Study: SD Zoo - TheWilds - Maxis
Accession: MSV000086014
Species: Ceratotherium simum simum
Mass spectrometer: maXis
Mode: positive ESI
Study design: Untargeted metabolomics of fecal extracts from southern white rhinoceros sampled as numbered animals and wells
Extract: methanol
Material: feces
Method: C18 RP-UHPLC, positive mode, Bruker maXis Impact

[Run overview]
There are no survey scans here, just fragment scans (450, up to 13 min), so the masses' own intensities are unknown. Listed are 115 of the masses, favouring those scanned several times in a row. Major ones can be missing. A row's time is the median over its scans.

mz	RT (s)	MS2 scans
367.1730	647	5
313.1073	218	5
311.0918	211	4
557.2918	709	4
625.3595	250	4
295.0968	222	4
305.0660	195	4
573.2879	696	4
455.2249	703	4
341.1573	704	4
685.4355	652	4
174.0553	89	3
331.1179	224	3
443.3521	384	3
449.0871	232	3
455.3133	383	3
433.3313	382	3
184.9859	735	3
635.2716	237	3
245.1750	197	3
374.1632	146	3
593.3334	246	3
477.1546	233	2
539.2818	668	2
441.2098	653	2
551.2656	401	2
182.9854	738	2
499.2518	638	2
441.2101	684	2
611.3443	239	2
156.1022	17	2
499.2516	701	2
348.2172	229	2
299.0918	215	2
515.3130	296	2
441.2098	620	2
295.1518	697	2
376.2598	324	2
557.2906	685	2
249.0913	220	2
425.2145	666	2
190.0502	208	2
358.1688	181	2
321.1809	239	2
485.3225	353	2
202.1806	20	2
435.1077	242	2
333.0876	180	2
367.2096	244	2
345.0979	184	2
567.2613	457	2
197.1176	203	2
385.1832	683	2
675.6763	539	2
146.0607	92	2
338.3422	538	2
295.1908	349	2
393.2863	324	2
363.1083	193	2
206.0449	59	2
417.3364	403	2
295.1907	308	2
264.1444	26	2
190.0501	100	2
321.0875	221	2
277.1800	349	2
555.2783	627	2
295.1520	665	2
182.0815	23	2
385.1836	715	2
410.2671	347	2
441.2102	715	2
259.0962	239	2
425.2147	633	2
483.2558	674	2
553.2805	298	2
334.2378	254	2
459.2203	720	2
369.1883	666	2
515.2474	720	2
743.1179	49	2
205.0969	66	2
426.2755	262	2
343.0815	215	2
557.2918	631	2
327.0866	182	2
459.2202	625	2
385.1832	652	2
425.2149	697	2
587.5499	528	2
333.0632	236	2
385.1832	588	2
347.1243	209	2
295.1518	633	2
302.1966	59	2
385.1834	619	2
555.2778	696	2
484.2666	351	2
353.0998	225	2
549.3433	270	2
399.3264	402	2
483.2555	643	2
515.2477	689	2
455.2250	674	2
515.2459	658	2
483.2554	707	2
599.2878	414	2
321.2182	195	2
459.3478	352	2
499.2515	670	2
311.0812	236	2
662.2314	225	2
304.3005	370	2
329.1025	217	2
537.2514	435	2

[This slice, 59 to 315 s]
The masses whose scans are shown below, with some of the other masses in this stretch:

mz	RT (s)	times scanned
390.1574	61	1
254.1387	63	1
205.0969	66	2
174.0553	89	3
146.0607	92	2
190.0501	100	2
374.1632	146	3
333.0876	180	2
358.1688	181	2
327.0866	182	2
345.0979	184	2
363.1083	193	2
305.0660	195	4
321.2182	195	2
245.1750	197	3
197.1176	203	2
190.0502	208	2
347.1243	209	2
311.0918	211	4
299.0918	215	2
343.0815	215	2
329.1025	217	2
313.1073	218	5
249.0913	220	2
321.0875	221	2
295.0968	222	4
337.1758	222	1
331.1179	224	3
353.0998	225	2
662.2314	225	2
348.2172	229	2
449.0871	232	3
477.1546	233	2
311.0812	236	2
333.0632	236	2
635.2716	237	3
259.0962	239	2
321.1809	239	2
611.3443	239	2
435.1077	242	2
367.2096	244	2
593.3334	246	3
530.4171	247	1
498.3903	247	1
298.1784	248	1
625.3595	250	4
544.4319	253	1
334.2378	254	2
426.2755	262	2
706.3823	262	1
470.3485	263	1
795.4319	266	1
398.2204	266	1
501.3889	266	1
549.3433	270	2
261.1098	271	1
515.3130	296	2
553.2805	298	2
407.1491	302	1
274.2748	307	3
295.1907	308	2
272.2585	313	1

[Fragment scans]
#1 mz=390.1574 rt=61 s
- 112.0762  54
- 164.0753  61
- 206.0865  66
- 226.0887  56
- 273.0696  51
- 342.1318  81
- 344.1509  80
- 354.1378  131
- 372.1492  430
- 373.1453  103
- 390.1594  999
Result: Losses from the precursor: H2O to 372.1492, 2 H2O to 354.1378, CH2O2 to 344.1509.

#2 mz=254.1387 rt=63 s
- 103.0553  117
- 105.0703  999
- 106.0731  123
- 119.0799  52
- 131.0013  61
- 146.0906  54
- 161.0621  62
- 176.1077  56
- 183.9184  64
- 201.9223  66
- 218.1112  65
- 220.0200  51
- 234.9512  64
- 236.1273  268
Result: Ranked ion formulas (unconfirmed): C13H20NO4+, score 0.83. The first would be C13H19NO4 as [M+H]+. Under C13H20NO4+: fragment formulas: 176.1077 C11H14NO+, 105.0703 C8H9+, 103.0553 C8H7+.

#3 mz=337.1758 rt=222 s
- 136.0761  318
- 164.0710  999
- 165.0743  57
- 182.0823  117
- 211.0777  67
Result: Tentative composition C17H25N2O5+.
Assigned peaks: 136.0761 C8H10NO+; 164.0710 C9H10NO2+; 182.0823 C9H12NO3+

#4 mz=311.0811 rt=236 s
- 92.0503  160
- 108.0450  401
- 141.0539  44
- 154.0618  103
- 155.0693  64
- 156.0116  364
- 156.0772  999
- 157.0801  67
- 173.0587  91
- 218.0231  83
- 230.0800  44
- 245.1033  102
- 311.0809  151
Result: Likely Sulfadimethoxine, COc1cc(NS(=O)(=O)c2ccc(N)cc2)nc(OC)n1 (C12H14N4O4S, [M+H]+).
Assigned peaks: 92.0503 C6H6N+ from *c1ccc(N)cc1; 108.0450 C6H6NO+; 154.0618 C6H8N3O2+ from *Nc1cc(OC)nc(OC)n1; 156.0116 C6H6NO2S+ from *S(=O)(=O)c1ccc(N)cc1; 156.0772 C6H10N3O2+ from *Nc1cc(OC)nc(OC)n1; 218.0231 C6H8N3O4S+ from *S(=O)(=O)Nc1cc(OC)nc(OC)n1; 245.1033 C12H13N4O2+; 311.0809 C12H15N4O4S+ precursor
Structure candidates for C12H14N4O4S [M+H]+, most likely first: Sulfadimethoxine, COc1cc(NS(=O)(=O)c2ccc(N)cc2)nc(OC)n1: 0.79; sulphamoprine, COc1cc(OC)nc(NS(=O)(=O)c2ccc(N)cc2)n1: 0.09; Sulfadoxine, COc1ncnc(NS(=O)(=O)c2ccc(N)cc2)c1OC: 0.05; none of these: 0.07

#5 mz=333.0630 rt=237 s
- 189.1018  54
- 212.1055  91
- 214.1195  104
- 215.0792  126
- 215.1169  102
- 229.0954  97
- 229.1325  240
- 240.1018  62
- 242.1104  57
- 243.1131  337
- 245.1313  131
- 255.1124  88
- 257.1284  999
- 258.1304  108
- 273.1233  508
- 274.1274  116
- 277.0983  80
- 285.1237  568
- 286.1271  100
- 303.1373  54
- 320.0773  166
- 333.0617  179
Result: Elutes with scan 4, and together they fit one molecule, C12H14N4O4S, as [M+H]+ there and [M+Na]+ here. That would make the ion C12H14N4NaO4S+.

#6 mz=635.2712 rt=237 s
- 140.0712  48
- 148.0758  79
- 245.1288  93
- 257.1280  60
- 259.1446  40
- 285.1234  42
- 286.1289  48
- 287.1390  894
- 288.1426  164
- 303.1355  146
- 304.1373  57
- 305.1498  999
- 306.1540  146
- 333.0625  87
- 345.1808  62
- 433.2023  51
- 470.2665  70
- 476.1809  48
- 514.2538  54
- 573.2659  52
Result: C33H39N4O9+; most likely C33H38N4O9 as [M+H]+. No structure assigned. Likely class: Tetrapyrroles and derivatives.
Assigned peaks: 140.0712 C7H10NO2+; 148.0758 C9H10NO+; 245.1288 C14H17N2O2+; 257.1280 C15H17N2O2+; 259.1446 C15H19N2O2+; 285.1234 C16H17N2O3+; 286.1289 C13H20NO6+; 287.1390 C16H19N2O3+; 303.1355 C16H19N2O4+; 305.1498 C16H21N2O4+; 345.1808 C19H25N2O4+; 433.2023 C27H29O5+; 476.1809 C26H26N3O6+; 514.2538 C27H36N3O7+

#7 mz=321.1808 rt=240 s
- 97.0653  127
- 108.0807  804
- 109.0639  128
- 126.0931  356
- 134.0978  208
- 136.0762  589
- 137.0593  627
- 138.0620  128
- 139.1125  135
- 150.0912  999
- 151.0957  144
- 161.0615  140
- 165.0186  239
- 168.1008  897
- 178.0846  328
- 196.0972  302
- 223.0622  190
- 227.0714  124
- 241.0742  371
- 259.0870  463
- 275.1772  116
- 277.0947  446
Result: C17H25N2O4+; most likely C17H24N2O4 as [M+H]+. No structure assigned.
Assigned peaks: 97.0653 C6H9O+; 108.0807 C7H10N+; 134.0978 C9H12N+; 136.0762 C8H10NO+; 137.0593 C8H9O2+; 139.1125 C9H15O+; 150.0912 C9H12NO+; 165.0186 C8H5O4+; 196.0972 C10H14NO3+; 275.1772 C16H23N2O2+

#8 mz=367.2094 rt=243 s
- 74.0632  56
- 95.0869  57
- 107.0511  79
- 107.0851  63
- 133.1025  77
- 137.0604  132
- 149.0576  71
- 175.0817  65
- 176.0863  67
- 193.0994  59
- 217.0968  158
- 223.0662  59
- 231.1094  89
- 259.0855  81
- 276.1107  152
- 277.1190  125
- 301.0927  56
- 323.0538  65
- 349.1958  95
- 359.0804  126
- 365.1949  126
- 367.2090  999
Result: Tentative composition C18H32NaO6+. This scan alone may not settle the call.

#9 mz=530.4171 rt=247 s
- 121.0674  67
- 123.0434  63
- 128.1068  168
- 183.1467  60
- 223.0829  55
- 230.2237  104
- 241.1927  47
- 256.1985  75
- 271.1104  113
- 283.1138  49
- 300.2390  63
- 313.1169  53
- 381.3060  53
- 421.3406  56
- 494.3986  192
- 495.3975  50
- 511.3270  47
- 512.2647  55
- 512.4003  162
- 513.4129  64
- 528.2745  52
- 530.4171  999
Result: Composition C28H56N3O6+; not identified further. This scan alone may not settle the call.

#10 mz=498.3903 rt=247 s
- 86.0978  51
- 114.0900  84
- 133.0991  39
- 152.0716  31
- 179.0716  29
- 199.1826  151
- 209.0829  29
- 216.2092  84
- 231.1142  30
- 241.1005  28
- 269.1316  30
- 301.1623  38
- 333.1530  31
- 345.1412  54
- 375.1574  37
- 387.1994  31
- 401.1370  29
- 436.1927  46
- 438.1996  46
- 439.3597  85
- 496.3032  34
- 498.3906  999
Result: Tentative composition C27H52N3O5+. Another ion of the same compound would help confirm this.

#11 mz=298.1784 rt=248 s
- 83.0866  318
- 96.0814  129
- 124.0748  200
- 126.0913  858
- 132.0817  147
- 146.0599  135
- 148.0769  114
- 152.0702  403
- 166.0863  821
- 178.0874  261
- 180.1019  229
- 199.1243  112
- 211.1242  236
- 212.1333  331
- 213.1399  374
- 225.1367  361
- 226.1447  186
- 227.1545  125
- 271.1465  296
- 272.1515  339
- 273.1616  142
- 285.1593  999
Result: Low-mass fragments fit 132.0817 C9H10N+, 96.0814 C6H10N+, 83.0866 C6H11+.

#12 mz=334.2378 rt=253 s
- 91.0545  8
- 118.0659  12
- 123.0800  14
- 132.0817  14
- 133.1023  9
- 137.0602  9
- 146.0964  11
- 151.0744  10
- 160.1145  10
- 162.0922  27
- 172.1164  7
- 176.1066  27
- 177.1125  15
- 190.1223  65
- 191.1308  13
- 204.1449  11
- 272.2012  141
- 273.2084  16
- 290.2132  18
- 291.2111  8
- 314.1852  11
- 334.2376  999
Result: C20H32NO3+; most likely C20H31NO3 as [M+H]+. No structure assigned.
Assigned peaks: 91.0545 C7H7+; 118.0659 C8H8N+; 123.0800 C8H11O+; 132.0817 C9H10N+; 133.1023 C10H13+; 137.0602 C8H9O2+; 146.0964 C10H12N+; 162.0922 C10H12NO+; 176.1066 C11H14NO+; 190.1223 C12H16NO+; 272.2012 C18H26NO+; 273.2084 C18H27NO+•; 290.2132 C18H28NO2+; 334.2376 C20H32NO3+ precursor
Structure candidates for C20H31NO3 [M+H]+, most likely first: CC12CCC3C4CCC(=NOCCO)C=C4CCC3C1CCC2O (in silico): 0.19; none of these: 0.81

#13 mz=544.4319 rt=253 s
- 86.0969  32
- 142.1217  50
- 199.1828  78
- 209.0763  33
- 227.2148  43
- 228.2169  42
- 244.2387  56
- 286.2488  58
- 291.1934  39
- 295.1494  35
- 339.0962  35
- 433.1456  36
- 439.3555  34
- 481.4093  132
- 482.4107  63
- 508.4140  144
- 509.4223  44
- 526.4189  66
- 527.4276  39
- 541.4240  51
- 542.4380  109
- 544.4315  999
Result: Losses from the precursor: 2 H2O to 508.4140. Low-mass fragments fit 86.0969 C5H12N+.

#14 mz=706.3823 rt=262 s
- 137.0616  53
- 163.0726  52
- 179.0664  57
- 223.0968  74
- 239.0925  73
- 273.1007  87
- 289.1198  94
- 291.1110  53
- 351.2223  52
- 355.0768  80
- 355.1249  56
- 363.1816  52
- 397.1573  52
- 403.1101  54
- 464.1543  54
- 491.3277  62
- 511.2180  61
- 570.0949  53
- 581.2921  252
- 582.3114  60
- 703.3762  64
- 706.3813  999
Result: Tentative composition C36H53N5NaO8+. This scan alone may not settle the call.
Assigned peaks: 179.0664 C5H11N2O5+; 351.2223 C23H29NO2+•; 464.1543 C21H23N5NaO6+; 706.3813 C36H53N5NaO8+ precursor

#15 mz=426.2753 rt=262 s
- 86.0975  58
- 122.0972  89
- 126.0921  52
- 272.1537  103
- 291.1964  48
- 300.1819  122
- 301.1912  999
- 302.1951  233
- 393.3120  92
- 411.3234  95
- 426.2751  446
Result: Tentative composition C25H36N3O3+.
Assigned peaks: 86.0975 C5H12N+; 122.0972 C8H12N+; 126.0921 C7H12NO+; 272.1537 C16H20N2O2+•; 291.1964 C18H27O3+; 301.1912 C18H25N2O2+; 426.2751 C25H36N3O3+ precursor

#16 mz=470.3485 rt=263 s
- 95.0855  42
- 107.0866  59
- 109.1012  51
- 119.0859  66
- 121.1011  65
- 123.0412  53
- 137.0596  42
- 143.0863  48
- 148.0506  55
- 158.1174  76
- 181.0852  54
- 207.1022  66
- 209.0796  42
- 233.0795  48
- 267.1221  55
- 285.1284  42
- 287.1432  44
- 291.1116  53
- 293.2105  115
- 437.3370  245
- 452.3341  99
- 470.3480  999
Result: Tentative composition C26H48NO6+.

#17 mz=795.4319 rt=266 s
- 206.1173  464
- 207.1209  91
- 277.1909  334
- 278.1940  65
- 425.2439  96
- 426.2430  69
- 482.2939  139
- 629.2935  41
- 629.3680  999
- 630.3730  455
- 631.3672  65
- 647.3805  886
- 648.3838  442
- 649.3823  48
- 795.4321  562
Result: Tentatively O=C(CCc1ccc(O)cc1)NCCCN(CCCCN(CCCNC(=O)CCc1ccc(O)cc1)C(=O)CCc1ccc(O)cc1)C(=O)CCc1ccc(O)cc1 (C46H58N4O8, [M+H]+).
Assigned peaks: 206.1173 C12H16NO2+; 277.1909 C16H25N2O2+; 425.2439 C25H33N2O4+; 426.2430 C29H32NO2+; 795.4321 C46H59N4O8+ precursor
Structure candidates for C46H58N4O8 [M+H]+, most likely first: O=C(CCc1ccc(O)cc1)NCCCN(CCCCN(CCCNC(=O)CCc1ccc(O)cc1)C(=O)CCc1ccc(O)cc1)C(=O)CCc1ccc(O)cc1: 0.54; none of these: 0.46

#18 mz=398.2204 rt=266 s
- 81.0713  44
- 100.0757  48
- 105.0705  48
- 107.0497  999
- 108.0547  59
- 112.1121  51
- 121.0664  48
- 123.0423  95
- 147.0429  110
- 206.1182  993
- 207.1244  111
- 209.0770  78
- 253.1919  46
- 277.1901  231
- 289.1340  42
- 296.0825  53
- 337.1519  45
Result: Low-mass fragments fit 112.1121 C7H14N+, 107.0497 C7H7O+.

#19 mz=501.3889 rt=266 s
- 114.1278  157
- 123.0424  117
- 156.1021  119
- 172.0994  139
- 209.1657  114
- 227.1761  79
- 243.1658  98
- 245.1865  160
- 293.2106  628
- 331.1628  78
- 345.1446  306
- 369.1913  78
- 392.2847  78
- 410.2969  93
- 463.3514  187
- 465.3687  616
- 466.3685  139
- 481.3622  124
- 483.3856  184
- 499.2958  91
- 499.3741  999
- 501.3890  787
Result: Losses from the precursor: 2 H2O to 465.3687. Low-mass fragments fit 114.1278 C7H16N+.

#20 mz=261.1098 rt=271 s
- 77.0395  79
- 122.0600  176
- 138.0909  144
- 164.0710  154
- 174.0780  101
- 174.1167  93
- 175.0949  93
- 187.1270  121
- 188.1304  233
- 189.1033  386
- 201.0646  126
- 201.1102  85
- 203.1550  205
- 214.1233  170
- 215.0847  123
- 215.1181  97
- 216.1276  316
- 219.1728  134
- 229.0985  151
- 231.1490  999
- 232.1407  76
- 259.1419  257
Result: Low-mass fragments fit 77.0395 C6H5+.

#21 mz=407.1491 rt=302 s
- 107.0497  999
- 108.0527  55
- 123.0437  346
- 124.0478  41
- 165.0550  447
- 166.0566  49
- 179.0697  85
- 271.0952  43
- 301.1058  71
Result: C24H23O6+; most likely C24H22O6 as [M+H]+. No structure assigned.
Assigned peaks: 107.0497 C7H7O+; 165.0550 C9H9O3+; 179.0697 C10H11O3+

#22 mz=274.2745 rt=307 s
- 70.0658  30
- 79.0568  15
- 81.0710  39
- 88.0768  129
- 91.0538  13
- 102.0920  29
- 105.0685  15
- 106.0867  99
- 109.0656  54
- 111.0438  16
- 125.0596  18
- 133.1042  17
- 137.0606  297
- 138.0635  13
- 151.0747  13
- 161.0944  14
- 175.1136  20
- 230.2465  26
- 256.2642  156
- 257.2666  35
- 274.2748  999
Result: Composition C16H36NO2+; not identified further.
Assigned peaks: 81.0710 C6H9+; 256.2642 C16H34NO+; 274.2748 C16H36NO2+ precursor

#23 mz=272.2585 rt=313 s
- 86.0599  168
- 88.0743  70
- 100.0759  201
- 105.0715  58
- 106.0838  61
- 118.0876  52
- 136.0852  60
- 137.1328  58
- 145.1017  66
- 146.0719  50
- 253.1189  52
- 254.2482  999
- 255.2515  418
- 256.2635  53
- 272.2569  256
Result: C16H34NO2+; most likely C16H33NO2 as [M+H]+. No structure assigned.
Assigned peaks: 86.0599 C4H8NO+; 100.0759 C5H10NO+; 118.0876 C5H12NO2+; 137.1328 C10H17+; 254.2482 C16H32NO+; 272.2569 C16H34NO2+ precursor
Structure candidates for C16H33NO2 [M+H]+, most likely first: CCCCCCCCCCCCN1CCOC(O)C1 (in silico): 0.11; none of these: 0.89

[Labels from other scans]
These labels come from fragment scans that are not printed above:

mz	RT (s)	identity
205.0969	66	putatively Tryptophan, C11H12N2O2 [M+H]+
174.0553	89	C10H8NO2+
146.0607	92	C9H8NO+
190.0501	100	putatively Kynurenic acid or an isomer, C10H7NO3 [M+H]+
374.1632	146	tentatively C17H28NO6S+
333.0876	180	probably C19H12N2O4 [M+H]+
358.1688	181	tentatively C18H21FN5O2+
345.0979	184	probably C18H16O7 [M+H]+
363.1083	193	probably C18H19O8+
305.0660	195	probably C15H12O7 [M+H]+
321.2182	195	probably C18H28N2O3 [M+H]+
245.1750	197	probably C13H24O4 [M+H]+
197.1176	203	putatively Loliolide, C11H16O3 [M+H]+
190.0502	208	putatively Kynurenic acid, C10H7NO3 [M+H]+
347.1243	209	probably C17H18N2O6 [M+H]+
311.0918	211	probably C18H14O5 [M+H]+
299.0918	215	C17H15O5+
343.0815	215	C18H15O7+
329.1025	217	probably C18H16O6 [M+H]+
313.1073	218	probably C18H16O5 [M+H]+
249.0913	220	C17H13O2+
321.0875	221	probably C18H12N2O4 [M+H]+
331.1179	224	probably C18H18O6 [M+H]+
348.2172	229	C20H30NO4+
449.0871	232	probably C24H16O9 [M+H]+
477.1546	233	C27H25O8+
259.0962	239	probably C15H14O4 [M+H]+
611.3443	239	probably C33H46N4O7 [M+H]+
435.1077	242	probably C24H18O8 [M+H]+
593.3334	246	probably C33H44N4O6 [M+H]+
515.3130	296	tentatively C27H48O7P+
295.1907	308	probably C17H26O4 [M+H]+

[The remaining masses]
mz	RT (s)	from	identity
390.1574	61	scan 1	no label
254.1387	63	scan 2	no label
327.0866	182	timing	probably [M+H-H2O]+ of the molecule that gives 345.0979 (C18H16O7)
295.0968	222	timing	probably [M+H-2H2O]+ of the molecule that gives 331.1179 (C18H18O6)
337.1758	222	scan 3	tentatively C17H25N2O5+
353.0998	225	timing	probably [M+Na]+ of the molecule that gives 331.1179 (C18H18O6)
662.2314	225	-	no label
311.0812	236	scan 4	likely Sulfadimethoxine, C12H14N4O4S [M+H]+, often an added standard
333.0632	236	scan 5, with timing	probably [M+Na]+ of the molecule that gives 311.0812 (likely Sulfadimethoxine), often an added standard
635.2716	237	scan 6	probably C33H38N4O9 [M+H]+
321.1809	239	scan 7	probably C17H24N2O4 [M+H]+
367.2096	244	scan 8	tentatively C18H32NaO6+
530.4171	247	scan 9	probably C28H56N3O6+
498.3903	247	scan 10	tentatively C27H52N3O5+
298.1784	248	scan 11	no label
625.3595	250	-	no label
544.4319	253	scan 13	no label
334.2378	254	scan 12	probably C20H31NO3 [M+H]+
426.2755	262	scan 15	tentatively C25H36N3O3+
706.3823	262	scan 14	tentatively C36H53N5NaO8+
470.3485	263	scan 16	tentatively C26H48NO6+
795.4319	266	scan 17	tentatively O=C(CCc1ccc(O)cc1)NCCCN(CCCCN(CCCNC(=O)CCc1ccc(O)cc1)C(=O)CCc1ccc(O)cc1)C(=O)CCc1ccc(O)cc1, C46H58N4O8 [M+H]+
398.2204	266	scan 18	no label
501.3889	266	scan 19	no label
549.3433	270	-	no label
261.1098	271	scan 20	no label
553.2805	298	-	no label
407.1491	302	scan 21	probably C24H22O6 [M+H]+
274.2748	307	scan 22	C16H36NO2+
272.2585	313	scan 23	probably C16H33NO2 [M+H]+

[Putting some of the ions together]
- At 184 s, 2 masses probably come from one molecule, C18H16O7: 345.0979 [M+H]+ and 327.0866 [M+H-H2O]+.
- At 224 s, 3 masses probably come from one molecule, C18H18O6: 331.1179 [M+H]+, 353.0998 [M+Na]+ and 295.0968 [M+H-2H2O]+.
- At 236 s, 2 masses probably come from one molecule, likely Sulfadimethoxine (C12H14N4O4S), often an added standard: 311.0812 [M+H]+ and 333.0632 [M+Na]+.